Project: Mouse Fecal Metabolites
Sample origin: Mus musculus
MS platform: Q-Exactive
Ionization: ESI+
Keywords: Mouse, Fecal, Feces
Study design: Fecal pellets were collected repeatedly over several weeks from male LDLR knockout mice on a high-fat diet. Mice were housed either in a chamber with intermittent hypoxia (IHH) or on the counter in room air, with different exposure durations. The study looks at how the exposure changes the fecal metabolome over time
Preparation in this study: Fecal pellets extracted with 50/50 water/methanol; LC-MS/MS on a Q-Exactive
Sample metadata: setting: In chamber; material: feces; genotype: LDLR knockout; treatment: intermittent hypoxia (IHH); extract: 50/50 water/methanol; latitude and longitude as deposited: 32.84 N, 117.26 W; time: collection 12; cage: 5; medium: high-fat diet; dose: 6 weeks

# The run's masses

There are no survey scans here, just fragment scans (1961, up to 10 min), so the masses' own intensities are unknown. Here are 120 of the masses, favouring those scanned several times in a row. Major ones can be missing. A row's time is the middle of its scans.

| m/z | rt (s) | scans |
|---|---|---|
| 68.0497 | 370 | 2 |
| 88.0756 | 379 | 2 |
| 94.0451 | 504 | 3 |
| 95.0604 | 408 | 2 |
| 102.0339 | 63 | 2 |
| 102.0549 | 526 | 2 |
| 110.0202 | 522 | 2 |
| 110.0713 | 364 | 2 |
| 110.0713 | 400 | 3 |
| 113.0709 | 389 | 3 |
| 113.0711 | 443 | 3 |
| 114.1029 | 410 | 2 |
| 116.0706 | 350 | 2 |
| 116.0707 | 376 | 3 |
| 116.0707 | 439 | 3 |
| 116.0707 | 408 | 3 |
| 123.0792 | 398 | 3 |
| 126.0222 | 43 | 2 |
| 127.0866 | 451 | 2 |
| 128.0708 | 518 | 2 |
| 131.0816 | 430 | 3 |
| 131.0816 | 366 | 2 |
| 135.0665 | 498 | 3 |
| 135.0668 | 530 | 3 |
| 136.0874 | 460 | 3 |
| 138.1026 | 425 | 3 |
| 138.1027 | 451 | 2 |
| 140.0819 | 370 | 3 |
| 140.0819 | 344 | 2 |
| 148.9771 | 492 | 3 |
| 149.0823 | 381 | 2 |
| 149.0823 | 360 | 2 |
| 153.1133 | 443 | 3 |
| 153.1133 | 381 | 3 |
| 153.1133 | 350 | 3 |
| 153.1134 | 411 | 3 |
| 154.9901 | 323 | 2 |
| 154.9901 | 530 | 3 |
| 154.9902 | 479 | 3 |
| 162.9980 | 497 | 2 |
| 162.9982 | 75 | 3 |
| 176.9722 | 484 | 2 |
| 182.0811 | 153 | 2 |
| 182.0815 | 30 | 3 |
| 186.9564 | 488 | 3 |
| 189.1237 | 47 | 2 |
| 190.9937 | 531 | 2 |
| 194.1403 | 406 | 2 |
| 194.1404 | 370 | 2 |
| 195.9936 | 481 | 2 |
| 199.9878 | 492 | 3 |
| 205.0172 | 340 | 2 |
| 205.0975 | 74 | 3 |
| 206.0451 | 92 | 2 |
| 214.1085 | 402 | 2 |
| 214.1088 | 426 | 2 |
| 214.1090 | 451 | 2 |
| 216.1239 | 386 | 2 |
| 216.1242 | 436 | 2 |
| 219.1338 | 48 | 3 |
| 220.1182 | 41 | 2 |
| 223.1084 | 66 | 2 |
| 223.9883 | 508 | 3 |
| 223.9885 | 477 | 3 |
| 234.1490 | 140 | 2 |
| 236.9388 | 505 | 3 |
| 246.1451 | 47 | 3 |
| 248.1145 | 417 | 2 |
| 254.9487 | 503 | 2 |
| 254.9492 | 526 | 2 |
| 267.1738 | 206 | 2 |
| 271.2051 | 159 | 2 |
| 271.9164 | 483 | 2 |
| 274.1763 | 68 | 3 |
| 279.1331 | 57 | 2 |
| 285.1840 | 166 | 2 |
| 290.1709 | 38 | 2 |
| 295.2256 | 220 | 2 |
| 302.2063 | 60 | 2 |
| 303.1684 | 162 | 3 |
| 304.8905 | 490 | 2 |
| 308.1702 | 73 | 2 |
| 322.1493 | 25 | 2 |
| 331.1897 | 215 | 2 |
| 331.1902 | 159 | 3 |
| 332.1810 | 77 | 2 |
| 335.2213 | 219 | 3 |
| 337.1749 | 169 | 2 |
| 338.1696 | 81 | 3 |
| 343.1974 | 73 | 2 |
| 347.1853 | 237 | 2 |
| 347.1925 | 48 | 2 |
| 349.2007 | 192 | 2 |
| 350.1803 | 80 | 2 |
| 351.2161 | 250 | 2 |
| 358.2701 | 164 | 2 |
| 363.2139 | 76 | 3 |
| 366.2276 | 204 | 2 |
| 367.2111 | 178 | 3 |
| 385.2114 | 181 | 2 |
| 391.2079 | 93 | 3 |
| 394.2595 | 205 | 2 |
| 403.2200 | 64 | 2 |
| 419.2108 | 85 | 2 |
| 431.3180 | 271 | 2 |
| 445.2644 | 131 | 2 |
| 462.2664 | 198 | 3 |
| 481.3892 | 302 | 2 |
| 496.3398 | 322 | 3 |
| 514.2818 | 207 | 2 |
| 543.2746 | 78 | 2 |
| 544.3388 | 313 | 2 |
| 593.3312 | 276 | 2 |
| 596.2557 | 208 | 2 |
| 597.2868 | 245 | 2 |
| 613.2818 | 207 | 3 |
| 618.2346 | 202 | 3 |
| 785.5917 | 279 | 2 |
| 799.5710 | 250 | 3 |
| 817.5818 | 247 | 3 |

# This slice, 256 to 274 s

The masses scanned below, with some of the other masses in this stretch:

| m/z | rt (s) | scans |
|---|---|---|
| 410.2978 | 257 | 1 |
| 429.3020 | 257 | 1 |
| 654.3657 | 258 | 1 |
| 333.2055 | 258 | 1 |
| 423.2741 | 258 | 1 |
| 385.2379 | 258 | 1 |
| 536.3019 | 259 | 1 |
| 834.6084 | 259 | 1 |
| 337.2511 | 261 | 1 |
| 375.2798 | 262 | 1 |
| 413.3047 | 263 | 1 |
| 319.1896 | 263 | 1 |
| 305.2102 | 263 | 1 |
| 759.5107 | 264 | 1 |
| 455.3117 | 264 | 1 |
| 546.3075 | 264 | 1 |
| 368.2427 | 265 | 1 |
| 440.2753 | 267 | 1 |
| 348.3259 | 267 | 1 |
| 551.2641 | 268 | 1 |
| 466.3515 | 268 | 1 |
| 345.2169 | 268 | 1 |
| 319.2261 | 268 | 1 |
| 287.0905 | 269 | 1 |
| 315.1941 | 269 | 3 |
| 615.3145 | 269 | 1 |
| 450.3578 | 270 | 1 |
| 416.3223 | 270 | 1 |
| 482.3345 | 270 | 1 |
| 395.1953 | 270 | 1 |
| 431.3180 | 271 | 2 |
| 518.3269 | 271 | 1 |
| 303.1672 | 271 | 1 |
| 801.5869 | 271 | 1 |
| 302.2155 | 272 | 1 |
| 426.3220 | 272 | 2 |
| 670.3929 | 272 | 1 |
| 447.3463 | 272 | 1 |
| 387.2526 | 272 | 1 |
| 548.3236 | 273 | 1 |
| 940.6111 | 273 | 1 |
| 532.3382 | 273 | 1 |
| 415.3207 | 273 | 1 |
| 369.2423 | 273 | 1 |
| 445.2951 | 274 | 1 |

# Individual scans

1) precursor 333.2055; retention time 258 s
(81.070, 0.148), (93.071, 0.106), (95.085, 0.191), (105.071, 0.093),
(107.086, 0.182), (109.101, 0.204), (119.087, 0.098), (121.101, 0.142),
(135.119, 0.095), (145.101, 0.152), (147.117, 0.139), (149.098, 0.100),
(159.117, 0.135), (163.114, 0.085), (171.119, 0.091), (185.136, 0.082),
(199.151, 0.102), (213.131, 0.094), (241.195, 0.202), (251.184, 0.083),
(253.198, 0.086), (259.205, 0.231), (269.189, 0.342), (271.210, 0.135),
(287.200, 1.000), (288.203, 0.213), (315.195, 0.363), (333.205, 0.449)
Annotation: Ion C20H29O4+, likely [M+H]+ of C20H28O4; structure open. Estimated probability 0.95.
Annotated peaks:
- 81.070: C6H9+
- 93.071: C7H9+
- 95.085: C7H11+
- 105.071: C8H9+
- 107.086: C8H11+
- 109.101: C8H13+
- 121.101: C9H13+
- 145.101: C11H13+
- 147.117: C11H15+
- 159.117: C12H15+
- 241.195: C18H25+ (C2H4O4 lost)
- 259.205: C18H27O+ (C2H2O3 lost)
- 269.189: C19H25O+ (CH2O2 + H2O lost)
- 287.200: C19H27O2+ (CH2O2 lost)
- 315.195: C20H27O3+ (H2O lost)
- 333.205: C20H29O4+ precursor

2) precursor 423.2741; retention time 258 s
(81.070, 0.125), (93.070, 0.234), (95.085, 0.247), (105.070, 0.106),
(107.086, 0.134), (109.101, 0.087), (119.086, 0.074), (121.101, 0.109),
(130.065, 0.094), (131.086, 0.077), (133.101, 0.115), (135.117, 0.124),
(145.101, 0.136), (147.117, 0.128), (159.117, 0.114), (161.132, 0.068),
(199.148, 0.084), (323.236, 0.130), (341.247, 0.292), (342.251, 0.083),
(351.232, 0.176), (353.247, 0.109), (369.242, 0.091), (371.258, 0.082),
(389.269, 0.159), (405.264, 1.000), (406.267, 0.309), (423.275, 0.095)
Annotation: Ion C24H39O6+, likely [M+H]+ of C24H38O6; structure open. Estimated probability 0.95.
Annotated peaks:
- 81.070: C6H9+
- 93.070: C7H9+
- 95.085: C7H11+
- 105.070: C8H9+
- 107.086: C8H11+
- 109.101: C8H13+
- 119.086: C9H11+
- 121.101: C9H13+
- 131.086: C10H11+
- 133.101: C10H13+
- 135.117: C10H15+
- 145.101: C11H13+
- 147.117: C11H15+
- 159.117: C12H15+
- 161.132: C12H17+
- 199.148: C15H19+
- 323.236: C23H31O+
- 341.247: C23H33O2+
- 351.232: C24H31O2+
- 369.242: C24H33O3+ (3 H2O lost)
- 405.264: C24H37O5+ (H2O lost)
- 423.275: C24H39O6+ precursor

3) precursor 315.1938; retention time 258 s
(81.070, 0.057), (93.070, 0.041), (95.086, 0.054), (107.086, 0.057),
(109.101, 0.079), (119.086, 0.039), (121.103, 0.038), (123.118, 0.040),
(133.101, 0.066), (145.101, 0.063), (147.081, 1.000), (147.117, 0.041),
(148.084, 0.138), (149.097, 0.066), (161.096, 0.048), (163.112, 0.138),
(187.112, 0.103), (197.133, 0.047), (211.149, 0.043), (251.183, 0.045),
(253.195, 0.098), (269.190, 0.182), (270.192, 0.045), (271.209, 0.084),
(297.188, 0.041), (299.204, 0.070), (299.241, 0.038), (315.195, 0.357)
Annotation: The ion is C20H27O3+. Estimated probability 1.00.
Annotated peaks:
- 81.070: C6H9+
- 93.070: C7H9+
- 95.086: C7H11+
- 107.086: C8H11+
- 109.101: C8H13+
- 133.101: C10H13+
- 145.101: C11H13+
- 147.081: C10H11O+
- 147.117: C11H15+
- 149.097: C10H13O+
- 161.096: C11H13O+
- 163.112: C11H15O+
- 187.112: C13H15O+
- 197.133: C15H17+
- 211.149: C16H19+
- 253.195: C19H25+ (CH2O3 lost)
- 269.190: C19H25O+ (CH2O2 lost)
- 315.195: C20H27O3+ precursor

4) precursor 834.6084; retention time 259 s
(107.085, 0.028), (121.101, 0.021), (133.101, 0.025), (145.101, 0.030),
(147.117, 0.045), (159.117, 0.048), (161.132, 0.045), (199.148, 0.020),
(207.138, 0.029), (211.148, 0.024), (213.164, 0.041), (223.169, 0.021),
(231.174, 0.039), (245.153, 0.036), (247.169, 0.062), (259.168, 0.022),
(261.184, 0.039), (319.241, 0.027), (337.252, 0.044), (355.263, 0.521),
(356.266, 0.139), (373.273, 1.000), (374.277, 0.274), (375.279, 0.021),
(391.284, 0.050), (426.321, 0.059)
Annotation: The ion is C48H84NO10+. Estimated probability 0.95.
Annotated peaks:
- 147.117: C11H15+
- 159.117: C12H15+
- 161.132: C12H17+
- 213.164: C16H21+
- 247.169: C16H23O2+
- 337.252: C24H33O+
- 355.263: C24H35O2+
- 373.273: C24H37O3+
- 391.284: C24H39O4+
- 426.321: C24H44NO5+

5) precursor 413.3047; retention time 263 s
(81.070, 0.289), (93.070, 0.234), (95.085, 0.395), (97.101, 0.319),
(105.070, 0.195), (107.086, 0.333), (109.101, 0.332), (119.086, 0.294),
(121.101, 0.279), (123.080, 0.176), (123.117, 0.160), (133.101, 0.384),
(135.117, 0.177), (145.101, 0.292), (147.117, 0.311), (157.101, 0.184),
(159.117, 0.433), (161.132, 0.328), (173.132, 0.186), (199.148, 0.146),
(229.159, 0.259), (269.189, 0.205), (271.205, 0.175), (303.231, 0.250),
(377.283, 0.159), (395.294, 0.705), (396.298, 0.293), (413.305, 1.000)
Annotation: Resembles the [M+H-H2O]+ spectrum of 9-acetyl-17-hydroxy-10,14-dimethyl-20-oxahexacyclo[11.9.0.0<2,10>.0<4,9>.0<14, 19>.0<19,21>]docosane (CC(=O)C12CCCCC1CC1C3CC4OC45CC(O)CCC5(C)C3CCC12C, m/z 369.2788); the precursor differs by +C2H4O. (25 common, 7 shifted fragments) That gives C27H41O3+. The link is tentative.
Annotated peaks:
- 81.070: C6H9+
- 93.070: C7H9+
- 95.085: C7H11+
- 105.070: C8H9+
- 107.086: C8H11+
- 109.101: C8H13+
- 119.086: C9H11+
- 121.101: C9H13+
- 123.080: C8H11O+
- 133.101: C10H13+
- 135.117: C10H15+
- 145.101: C11H13+
- 147.117: C11H15+
- 157.101: C12H13+
- 159.117: C12H15+
- 161.132: C12H17+
- 173.132: C13H17+
- 199.148: C15H19+
- 229.159: C16H21O+
- 269.189: C19H25O+
- 271.205: C19H27O+
- 377.283: C27H37O+ (2 H2O lost)
- 395.294: C27H39O2+ (H2O lost)
- 413.305: C27H41O3+ precursor

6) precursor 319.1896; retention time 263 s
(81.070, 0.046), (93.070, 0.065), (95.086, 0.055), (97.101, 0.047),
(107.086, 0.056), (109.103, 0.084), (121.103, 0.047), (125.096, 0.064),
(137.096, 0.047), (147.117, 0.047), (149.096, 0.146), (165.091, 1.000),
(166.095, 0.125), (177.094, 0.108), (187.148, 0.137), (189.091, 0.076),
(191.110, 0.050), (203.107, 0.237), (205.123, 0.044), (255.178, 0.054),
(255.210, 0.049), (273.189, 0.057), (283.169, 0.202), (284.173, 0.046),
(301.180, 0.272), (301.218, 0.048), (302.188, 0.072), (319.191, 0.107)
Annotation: The ion is C19H27O4+. Estimated probability 1.00.
Annotated peaks:
- 81.070: C6H9+
- 93.070: C7H9+
- 95.086: C7H11+
- 97.101: C7H13+
- 107.086: C8H11+
- 125.096: C8H13O+
- 137.096: C9H13O+
- 147.117: C11H15+
- 149.096: C10H13O+
- 165.091: C10H13O2+
- 187.148: C14H19+
- 189.091: C12H13O2+
- 203.107: C13H15O2+
- 205.123: C13H17O2+
- 283.169: C19H23O2+ (2 H2O lost)
- 301.180: C19H25O3+ (H2O lost)
- 319.191: C19H27O4+ precursor

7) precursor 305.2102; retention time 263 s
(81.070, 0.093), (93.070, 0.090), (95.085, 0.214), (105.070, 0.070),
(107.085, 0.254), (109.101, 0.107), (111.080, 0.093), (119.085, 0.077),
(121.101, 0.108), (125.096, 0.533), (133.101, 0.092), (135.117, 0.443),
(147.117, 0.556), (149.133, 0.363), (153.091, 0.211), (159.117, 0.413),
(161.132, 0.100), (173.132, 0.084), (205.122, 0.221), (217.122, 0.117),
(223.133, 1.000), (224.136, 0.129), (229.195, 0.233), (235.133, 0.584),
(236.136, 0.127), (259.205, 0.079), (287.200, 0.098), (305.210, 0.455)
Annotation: The ion is C19H29O3+. Estimated probability 1.00.
Annotated peaks:
- 81.070: C6H9+
- 93.070: C7H9+
- 95.085: C7H11+
- 105.070: C8H9+
- 107.085: C8H11+
- 109.101: C8H13+
- 111.080: C7H11O+
- 119.085: C9H11+
- 121.101: C9H13+
- 125.096: C8H13O+
- 133.101: C10H13+
- 135.117: C10H15+
- 147.117: C11H15+
- 149.133: C11H17+
- 153.091: C9H13O2+
- 159.117: C12H15+
- 161.132: C12H17+
- 173.132: C13H17+
- 205.122: C13H17O2+
- 217.122: C14H17O2+ (C5H12O lost)
- 223.133: C13H19O3+ (C6H10 lost)
- 229.195: C17H25+ (C2H4O3 lost)
- 235.133: C14H19O3+ (C5H10 lost)
- 259.205: C18H27O+ (CH2O2 lost)
- 287.200: C19H27O2+ (H2O lost)
- 305.210: C19H29O3+ precursor

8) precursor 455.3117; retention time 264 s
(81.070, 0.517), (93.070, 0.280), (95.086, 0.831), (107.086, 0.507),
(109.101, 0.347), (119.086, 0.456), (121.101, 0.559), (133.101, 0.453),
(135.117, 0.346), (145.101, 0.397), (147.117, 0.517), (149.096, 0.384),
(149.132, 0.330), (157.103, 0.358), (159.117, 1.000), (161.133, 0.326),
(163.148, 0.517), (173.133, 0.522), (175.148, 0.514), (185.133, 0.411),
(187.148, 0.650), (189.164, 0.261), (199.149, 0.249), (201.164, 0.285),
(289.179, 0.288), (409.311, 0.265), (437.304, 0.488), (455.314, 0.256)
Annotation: The ion is C29H43O4+. Estimated probability 1.00.
Annotated peaks:
- 81.070: C6H9+
- 93.070: C7H9+
- 95.086: C7H11+
- 107.086: C8H11+
- 109.101: C8H13+
- 119.086: C9H11+
- 121.101: C9H13+
- 133.101: C10H13+
- 135.117: C10H15+
- 145.101: C11H13+
- 147.117: C11H15+
- 149.096: C10H13O+
- 149.132: C11H17+
- 159.117: C12H15+
- 161.133: C12H17+
- 163.148: C12H19+
- 173.133: C13H17+
- 175.148: C13H19+
- 185.133: C14H17+
- 187.148: C14H19+
- 189.164: C14H21+
- 199.149: C15H19+
- 201.164: C15H21+
- 289.179: C18H25O3+
- 409.311: C28H41O2+ (CH2O2 lost)
- 437.304: C29H41O3+ (H2O lost)
- 455.314: C29H43O4+ precursor

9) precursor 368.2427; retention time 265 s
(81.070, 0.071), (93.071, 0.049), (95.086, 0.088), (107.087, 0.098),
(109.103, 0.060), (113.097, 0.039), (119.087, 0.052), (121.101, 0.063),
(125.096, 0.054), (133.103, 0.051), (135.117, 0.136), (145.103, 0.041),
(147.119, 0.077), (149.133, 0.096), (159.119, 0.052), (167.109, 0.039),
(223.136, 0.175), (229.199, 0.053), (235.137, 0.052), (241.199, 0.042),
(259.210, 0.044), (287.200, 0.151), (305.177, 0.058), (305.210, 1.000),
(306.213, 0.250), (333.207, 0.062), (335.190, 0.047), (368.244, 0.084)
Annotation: Ion C20H34NO5+, likely [M+NH4]+ of C20H30O5; structure open. Estimated probability 0.98.
Annotated peaks:
- 81.070: C6H9+
- 93.071: C7H9+
- 95.086: C7H11+
- 121.101: C9H13+
- 125.096: C8H13O+
- 135.117: C10H15+
- 149.133: C11H17+
- 287.200: C19H27O2+
- 305.210: C19H29O3+ (CH5NO2 lost)
- 333.207: C20H29O4+ (H2O + NH3 lost)
- 368.244: C20H34NO5+ precursor

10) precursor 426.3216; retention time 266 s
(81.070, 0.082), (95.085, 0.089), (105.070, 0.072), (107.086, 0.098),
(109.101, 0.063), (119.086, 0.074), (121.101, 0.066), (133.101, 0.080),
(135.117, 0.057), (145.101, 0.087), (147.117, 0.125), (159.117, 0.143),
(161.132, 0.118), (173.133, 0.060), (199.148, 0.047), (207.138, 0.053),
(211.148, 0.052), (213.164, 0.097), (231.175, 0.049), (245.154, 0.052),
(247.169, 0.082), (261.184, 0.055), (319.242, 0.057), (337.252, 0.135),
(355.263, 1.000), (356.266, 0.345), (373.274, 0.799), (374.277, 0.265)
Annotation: [M+NH4]+ of C24H40O5: cholic acid, CC(CCC(=O)O)C1CCC2C3C(O)CC4CC(O)CCC4(C)C3CC(O)C12C, or an isomer much like it. Estimated probability 0.99.
Possible structures for C24H40O5 [M+NH4]+ (probability):
- cholic acid, CC(CCC(=O)O)C1CCC2C3C(O)CC4CC(O)CCC4(C)C3CC(O)C12C 45%
- Muricholic acid, CC(CCC(=O)O)C1CCC2C3C(O)C(O)C4CC(O)CCC4(C)C3CCC12C 10%
- CC(CCC(=O)O)C1C(O)CC2C3C(O)CC4CCCCC4(C)C3CC(O)C21C 7%
- CC(CCC(=O)O)C1CC(O)C2C3CCC4CC(O)CCC4(C)C3C(O)CC12C 5%
- 1,3,12-Trihydroxycholan-24-oic acid, CC(CCC(=O)O)C1CCC2C3CCC4CC(O)CC(O)C4(C)C3CC(O)C12C 4%
- none of these 29%
Annotated peaks:
- 81.070: C6H9+
- 95.085: C7H11+
- 105.070: C8H9+
- 107.086: C8H11+
- 109.101: C8H13+
- 119.086: C9H11+
- 121.101: C9H13+
- 133.101: C10H13+
- 135.117: C10H15+
- 145.101: C11H13+
- 147.117: C11H15+
- 159.117: C12H15+
- 161.132: C12H17+
- 173.133: C13H17+
- 199.148: C15H19+
- 207.138: C13H19O2+
- 211.148: C16H19+
- 213.164: C16H21+
- 231.175: C16H23O+
- 337.252: C24H33O+
- 355.263: C24H35O2+
- 373.274: C24H37O3+ (2 H2O + NH3 lost)

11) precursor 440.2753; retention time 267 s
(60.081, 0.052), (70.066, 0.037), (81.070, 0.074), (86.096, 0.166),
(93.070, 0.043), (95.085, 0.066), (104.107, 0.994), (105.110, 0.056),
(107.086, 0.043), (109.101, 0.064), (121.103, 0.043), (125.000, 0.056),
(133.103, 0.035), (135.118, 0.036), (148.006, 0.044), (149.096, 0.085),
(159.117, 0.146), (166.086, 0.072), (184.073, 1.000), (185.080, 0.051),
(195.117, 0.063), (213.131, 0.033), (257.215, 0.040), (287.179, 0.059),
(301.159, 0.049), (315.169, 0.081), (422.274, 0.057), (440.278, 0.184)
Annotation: LPC 12:0, C20H42NO7P, [M+H]+; lysophosphatidylcholine by its class-specific fragments. Branching and the place of the chain on the backbone are not determined.
Annotated peaks:
- 60.081: C3H10N+
- 81.070: C6H9+
- 86.096: C5H12N+
- 93.070: C7H9+
- 95.085: C7H11+
- 104.107: C5H14NO+
- 107.086: C8H11+
- 109.101: C8H13+
- 125.000: C2H6O4P+
- 149.096: C10H13O+
- 159.117: C12H15+
- 166.086: C9H12NO2+
- 184.073: C5H15NO4P+
- 185.080: C9H13O4+
- 195.117: C15H15+
- 440.278: C20H43NO7P+ precursor

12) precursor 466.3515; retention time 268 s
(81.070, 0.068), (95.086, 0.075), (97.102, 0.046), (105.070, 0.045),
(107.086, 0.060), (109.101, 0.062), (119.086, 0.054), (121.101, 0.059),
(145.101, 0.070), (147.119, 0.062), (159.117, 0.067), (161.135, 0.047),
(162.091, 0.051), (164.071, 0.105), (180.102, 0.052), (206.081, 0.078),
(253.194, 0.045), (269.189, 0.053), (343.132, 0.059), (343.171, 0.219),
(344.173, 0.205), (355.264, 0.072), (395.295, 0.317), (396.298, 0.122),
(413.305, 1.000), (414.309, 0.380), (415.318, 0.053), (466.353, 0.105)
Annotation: Ion C27H48NO5+, likely [M+NH4]+ of C27H44O5; structure open. Estimated probability 0.93.
Possible structures for C27H44O5 [M+NH4]+ (probability):
- 7beta,12alpha-Dihydroxy-3-oxo-5beta-cholestan-26-oic acid, CC(CCCC(C)C1CCC2C3C(O)CC4CC(=O)CCC4(C)C3CC(O)C12C)C(=O)O 9%
- C=CCC1C(O)C2C(CC(O)C3(C)C(C(C)CCC(=O)O)CCC23)C2(C)CCC(O)CC12 4%
- CC(CCC(O)C(C)C(=O)O)C1CCC2C3C(O)C=C4CC(O)CCC4(C)C3CCC12C 3%
- none of these 84%
Annotated peaks:
- 81.070: C6H9+
- 95.086: C7H11+
- 97.102: C7H13+
- 105.070: C8H9+
- 107.086: C8H11+
- 109.101: C8H13+
- 119.086: C9H11+
- 121.101: C9H13+
- 145.101: C11H13+
- 159.117: C12H15+
- 162.091: C10H12NO+
- 164.071: C9H10NO2+
- 180.102: C10H14NO2+
- 206.081: C11H12NO3+
- 253.194: C19H25+
- 355.264: C24H35O2+
- 395.295: C27H39O2+
- 413.305: C27H41O3+ (2 H2O + NH3 lost)
- 466.353: C27H48NO5+ precursor

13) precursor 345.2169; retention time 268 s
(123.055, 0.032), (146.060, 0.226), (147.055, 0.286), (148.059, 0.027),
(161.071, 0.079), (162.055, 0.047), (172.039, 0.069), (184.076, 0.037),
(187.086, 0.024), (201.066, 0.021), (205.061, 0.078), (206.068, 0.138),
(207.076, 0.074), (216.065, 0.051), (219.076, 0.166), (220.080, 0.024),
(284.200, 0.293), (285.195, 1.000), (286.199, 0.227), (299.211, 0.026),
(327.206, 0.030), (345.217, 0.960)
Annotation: The ion is C20H29N2O3+. Estimated probability 0.98.
Annotated peaks:
- 146.060: C9H8NO+
- 147.055: C8H7N2O+
- 161.071: C9H9N2O+
- 162.055: C9H8NO2+
- 172.039: C10H6NO2+
- 205.061: C10H9N2O3+
- 206.068: C10H10N2O3+•
- 207.076: C10H11N2O3+
- 216.065: C12H10NO3+
- 219.076: C11H11N2O3+
- 284.200: C19H26NO+ (CH3NO2 lost)
- 285.195: C18H25N2O+ (C2H4O2 lost)
- 345.217: C20H29N2O3+ precursor

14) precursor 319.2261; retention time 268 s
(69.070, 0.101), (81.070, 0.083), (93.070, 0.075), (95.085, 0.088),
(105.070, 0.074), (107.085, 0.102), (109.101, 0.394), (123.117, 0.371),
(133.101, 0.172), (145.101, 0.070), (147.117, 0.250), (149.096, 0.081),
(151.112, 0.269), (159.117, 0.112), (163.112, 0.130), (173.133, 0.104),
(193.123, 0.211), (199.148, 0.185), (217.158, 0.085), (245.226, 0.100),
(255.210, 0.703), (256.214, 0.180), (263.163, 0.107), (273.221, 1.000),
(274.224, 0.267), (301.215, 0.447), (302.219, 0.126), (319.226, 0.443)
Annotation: The ion is C20H31O3+. Estimated probability 1.00.
Annotated peaks:
- 69.070: C5H9+
- 81.070: C6H9+
- 93.070: C7H9+
- 95.085: C7H11+
- 105.070: C8H9+
- 107.085: C8H11+
- 109.101: C8H13+
- 123.117: C9H15+
- 133.101: C10H13+
- 145.101: C11H13+
- 147.117: C11H15+
- 149.096: C10H13O+
- 151.112: C10H15O+
- 159.117: C12H15+
- 163.112: C11H15O+
- 173.133: C13H17+
- 193.123: C12H17O2+
- 199.148: C15H19+
- 217.158: C15H21O+
- 245.226: C18H29+ (C2H2O3 lost)
- 255.210: C19H27+ (CH2O2 + H2O lost)
- 263.163: C16H23O3+ (C4H8 lost)
- 273.221: C19H29O+ (CH2O2 lost)
- 301.215: C20H29O2+ (H2O lost)
- 319.226: C20H31O3+ precursor

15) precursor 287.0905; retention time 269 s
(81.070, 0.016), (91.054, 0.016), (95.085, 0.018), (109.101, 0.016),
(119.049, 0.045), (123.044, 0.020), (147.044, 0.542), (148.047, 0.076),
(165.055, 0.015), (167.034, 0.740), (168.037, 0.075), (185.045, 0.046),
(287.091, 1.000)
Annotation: [M+H]+, C16H14O5, COc1cc(O)c2c(c1)OC(c1ccc(O)cc1)CC2=O, Sakuranetin [level 2].
Annotated peaks:
- 91.054: C7H7+ benzyl/tropylium
- 119.049: C8H7O+
- 123.044: C7H7O2+
- 147.044: C9H7O2+
- 165.055: C9H9O3+
- 167.034: C8H7O4+
- 287.091: C16H15O5+ precursor

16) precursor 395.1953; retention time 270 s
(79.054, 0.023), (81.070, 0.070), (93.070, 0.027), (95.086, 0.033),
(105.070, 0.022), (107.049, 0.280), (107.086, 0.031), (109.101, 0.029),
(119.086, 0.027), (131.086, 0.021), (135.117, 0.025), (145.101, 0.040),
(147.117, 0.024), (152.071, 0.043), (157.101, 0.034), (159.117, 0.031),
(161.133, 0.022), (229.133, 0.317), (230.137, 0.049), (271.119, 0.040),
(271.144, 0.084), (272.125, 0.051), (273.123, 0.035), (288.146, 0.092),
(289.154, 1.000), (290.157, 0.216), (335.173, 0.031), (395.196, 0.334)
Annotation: Ion C23H27N2O4+, likely [M+H]+ of C23H26N2O4; structure open. Estimated probability 0.95.
Annotated peaks:
- 81.070: C6H9+
- 107.049: C7H7O+
- 152.071: C8H10NO2+
- 229.133: C14H17N2O+
- 271.144: C16H19N2O2+
- 289.154: C16H21N2O3+
- 395.196: C23H27N2O4+ precursor

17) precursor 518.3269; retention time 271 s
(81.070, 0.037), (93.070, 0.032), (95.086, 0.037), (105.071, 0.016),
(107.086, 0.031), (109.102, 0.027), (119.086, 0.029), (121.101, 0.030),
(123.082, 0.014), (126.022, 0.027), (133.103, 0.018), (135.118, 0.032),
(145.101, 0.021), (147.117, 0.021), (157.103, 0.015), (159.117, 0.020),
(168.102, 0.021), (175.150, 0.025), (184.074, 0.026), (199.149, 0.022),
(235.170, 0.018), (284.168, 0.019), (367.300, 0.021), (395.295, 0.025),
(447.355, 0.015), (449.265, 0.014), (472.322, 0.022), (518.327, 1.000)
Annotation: [M+H]+ of LPC 18:3, C26H48NO7P (rule-based lipid annotation).
Annotated peaks:
- 81.070: C6H9+
- 93.070: C7H9+
- 95.086: C7H11+
- 107.086: C8H11+
- 119.086: C9H11+
- 121.101: C9H13+
- 145.101: C11H13+
- 147.117: C11H15+
- 159.117: C12H15+
- 168.102: C9H14NO2+
- 184.074: C5H15NO4P+
- 199.149: C15H19+
- 235.170: C15H23O2+
- 449.265: C22H42O7P+ (C4H7N lost)
- 472.322: C25H47NO5P+ (CH2O2 lost)
- 518.327: C26H49NO7P+ precursor

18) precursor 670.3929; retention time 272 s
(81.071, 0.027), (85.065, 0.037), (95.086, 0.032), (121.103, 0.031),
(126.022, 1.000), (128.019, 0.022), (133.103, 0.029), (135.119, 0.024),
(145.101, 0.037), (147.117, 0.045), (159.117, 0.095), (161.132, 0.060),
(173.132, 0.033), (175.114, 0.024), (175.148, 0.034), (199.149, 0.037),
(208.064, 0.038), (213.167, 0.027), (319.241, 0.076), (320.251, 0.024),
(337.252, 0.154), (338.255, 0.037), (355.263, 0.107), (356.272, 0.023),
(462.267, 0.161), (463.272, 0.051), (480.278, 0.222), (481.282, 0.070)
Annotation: Ion formula probably C35H60NO9S+. Estimated probability 0.72.
Annotated peaks:
- 126.022: C2H8NO3S+
- 147.117: C11H15+
- 159.117: C12H15+
- 161.132: C12H17+
- 319.241: C24H31+
- 337.252: C24H33O+
- 355.263: C24H35O2+
- 480.278: C26H42NO5S+

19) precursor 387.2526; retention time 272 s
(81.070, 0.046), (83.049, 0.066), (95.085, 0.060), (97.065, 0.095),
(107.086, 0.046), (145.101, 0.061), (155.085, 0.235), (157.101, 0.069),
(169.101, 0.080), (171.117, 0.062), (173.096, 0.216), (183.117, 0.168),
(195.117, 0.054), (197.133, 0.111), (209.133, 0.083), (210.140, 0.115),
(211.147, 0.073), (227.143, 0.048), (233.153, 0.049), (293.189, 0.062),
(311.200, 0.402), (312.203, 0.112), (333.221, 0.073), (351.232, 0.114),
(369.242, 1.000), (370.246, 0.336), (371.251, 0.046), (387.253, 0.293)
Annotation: The ion is C24H35O4+. Estimated probability 1.00.
Possible structures (probability):
- 12alpha-hydroxy-3-oxochola-4,6-dien-24-oate, CC(CCC(=O)O)C1CCC2C3C=CC4=CC(=O)CCC4(C)C3CC(O)C12C as [M+H]+ 30%
- 7alpha,12alpha-dihydroxy-3-oxochol-4-en-24-oate, CC(CCC(=O)O)C1CCC2C3C(O)CC4=CC(=O)CCC4(C)C3CC(O)C12C as [M+H-H2O]+ 5%
- none of these 65%
Annotated peaks:
- 81.070: C6H9+
- 83.049: C5H7O+
- 95.085: C7H11+
- 97.065: C6H9O+
- 107.086: C8H11+
- 145.101: C11H13+
- 155.085: C12H11+
- 157.101: C12H13+
- 169.101: C13H13+
- 171.117: C13H15+
- 173.096: C12H13O+
- 183.117: C14H15+
- 195.117: C15H15+
- 197.133: C15H17+
- 209.133: C16H17+
- 210.140: C16H18+•
- 211.147: C16H19+
- 227.143: C16H19O+
- 233.153: C15H21O2+
- 293.189: C21H25O+
- 311.200: C21H27O2+ (C3H8O2 lost)
- 333.221: C24H29O+ (3 H2O lost)
- 351.232: C24H31O2+ (2 H2O lost)
- 369.242: C24H33O3+ (H2O lost)
- 387.253: C24H35O4+ precursor

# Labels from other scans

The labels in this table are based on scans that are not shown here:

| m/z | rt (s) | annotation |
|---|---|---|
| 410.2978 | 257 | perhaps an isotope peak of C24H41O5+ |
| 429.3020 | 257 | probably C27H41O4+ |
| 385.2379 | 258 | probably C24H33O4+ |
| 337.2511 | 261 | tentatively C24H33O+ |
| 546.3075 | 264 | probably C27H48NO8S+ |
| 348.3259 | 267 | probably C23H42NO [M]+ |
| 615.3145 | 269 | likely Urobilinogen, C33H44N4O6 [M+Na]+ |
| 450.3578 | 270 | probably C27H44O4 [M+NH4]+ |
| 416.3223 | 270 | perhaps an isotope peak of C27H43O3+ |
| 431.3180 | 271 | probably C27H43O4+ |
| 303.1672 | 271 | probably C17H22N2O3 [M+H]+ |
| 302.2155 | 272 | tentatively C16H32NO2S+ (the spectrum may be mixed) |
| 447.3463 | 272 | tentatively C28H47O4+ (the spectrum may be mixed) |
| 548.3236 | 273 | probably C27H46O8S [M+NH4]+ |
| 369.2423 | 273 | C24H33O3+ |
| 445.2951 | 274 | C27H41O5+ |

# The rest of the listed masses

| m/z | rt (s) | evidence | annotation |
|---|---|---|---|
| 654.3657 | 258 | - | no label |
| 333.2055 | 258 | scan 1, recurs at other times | probably C20H28O4 [M+H]+ (perhaps background, or a peak's tail) |
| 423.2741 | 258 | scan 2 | probably C24H38O6 [M+H]+ |
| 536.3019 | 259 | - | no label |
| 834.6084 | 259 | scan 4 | C48H84NO10+ |
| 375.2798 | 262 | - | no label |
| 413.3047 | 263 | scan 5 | C27H41O3+ |
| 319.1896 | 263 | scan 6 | C19H27O4+ |
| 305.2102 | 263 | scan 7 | C19H29O3+ |
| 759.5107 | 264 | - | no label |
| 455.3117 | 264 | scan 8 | C29H43O4+ |
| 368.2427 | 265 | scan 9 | probably C20H30O5 [M+NH4]+ |
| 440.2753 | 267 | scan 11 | LPC 12:0, C20H42NO7P [M+H]+ |
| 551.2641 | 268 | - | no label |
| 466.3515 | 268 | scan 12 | probably C27H44O5 [M+NH4]+ |
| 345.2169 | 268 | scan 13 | C20H29N2O3+ |
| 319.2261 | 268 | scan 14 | C20H31O3+ |
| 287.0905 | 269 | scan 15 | putatively Sakuranetin, C16H14O5 [M+H]+ |
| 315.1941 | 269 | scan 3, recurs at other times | C20H27O3+ (perhaps background, or a peak's tail) |
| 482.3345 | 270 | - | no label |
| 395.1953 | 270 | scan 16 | probably C23H26N2O4 [M+H]+ |
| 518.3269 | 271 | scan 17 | LPC 18:3, C26H48NO7P [M+H]+ |
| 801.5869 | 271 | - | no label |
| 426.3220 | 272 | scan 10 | cholic acid or an isomer, C24H40O5 [M+NH4]+ |
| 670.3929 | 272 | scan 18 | tentatively C35H60NO9S+ |
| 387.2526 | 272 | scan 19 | C24H35O4+ |
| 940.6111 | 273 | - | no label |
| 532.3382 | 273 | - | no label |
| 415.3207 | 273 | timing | probably [M+H-H2O]+ of the molecule that gives 450.3578 (C27H44O4) |

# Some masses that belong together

- At 270 s, 2 masses probably come from one molecule, C27H44O4: 450.3578 [M+NH4]+ and 415.3207 [M+H-H2O]+.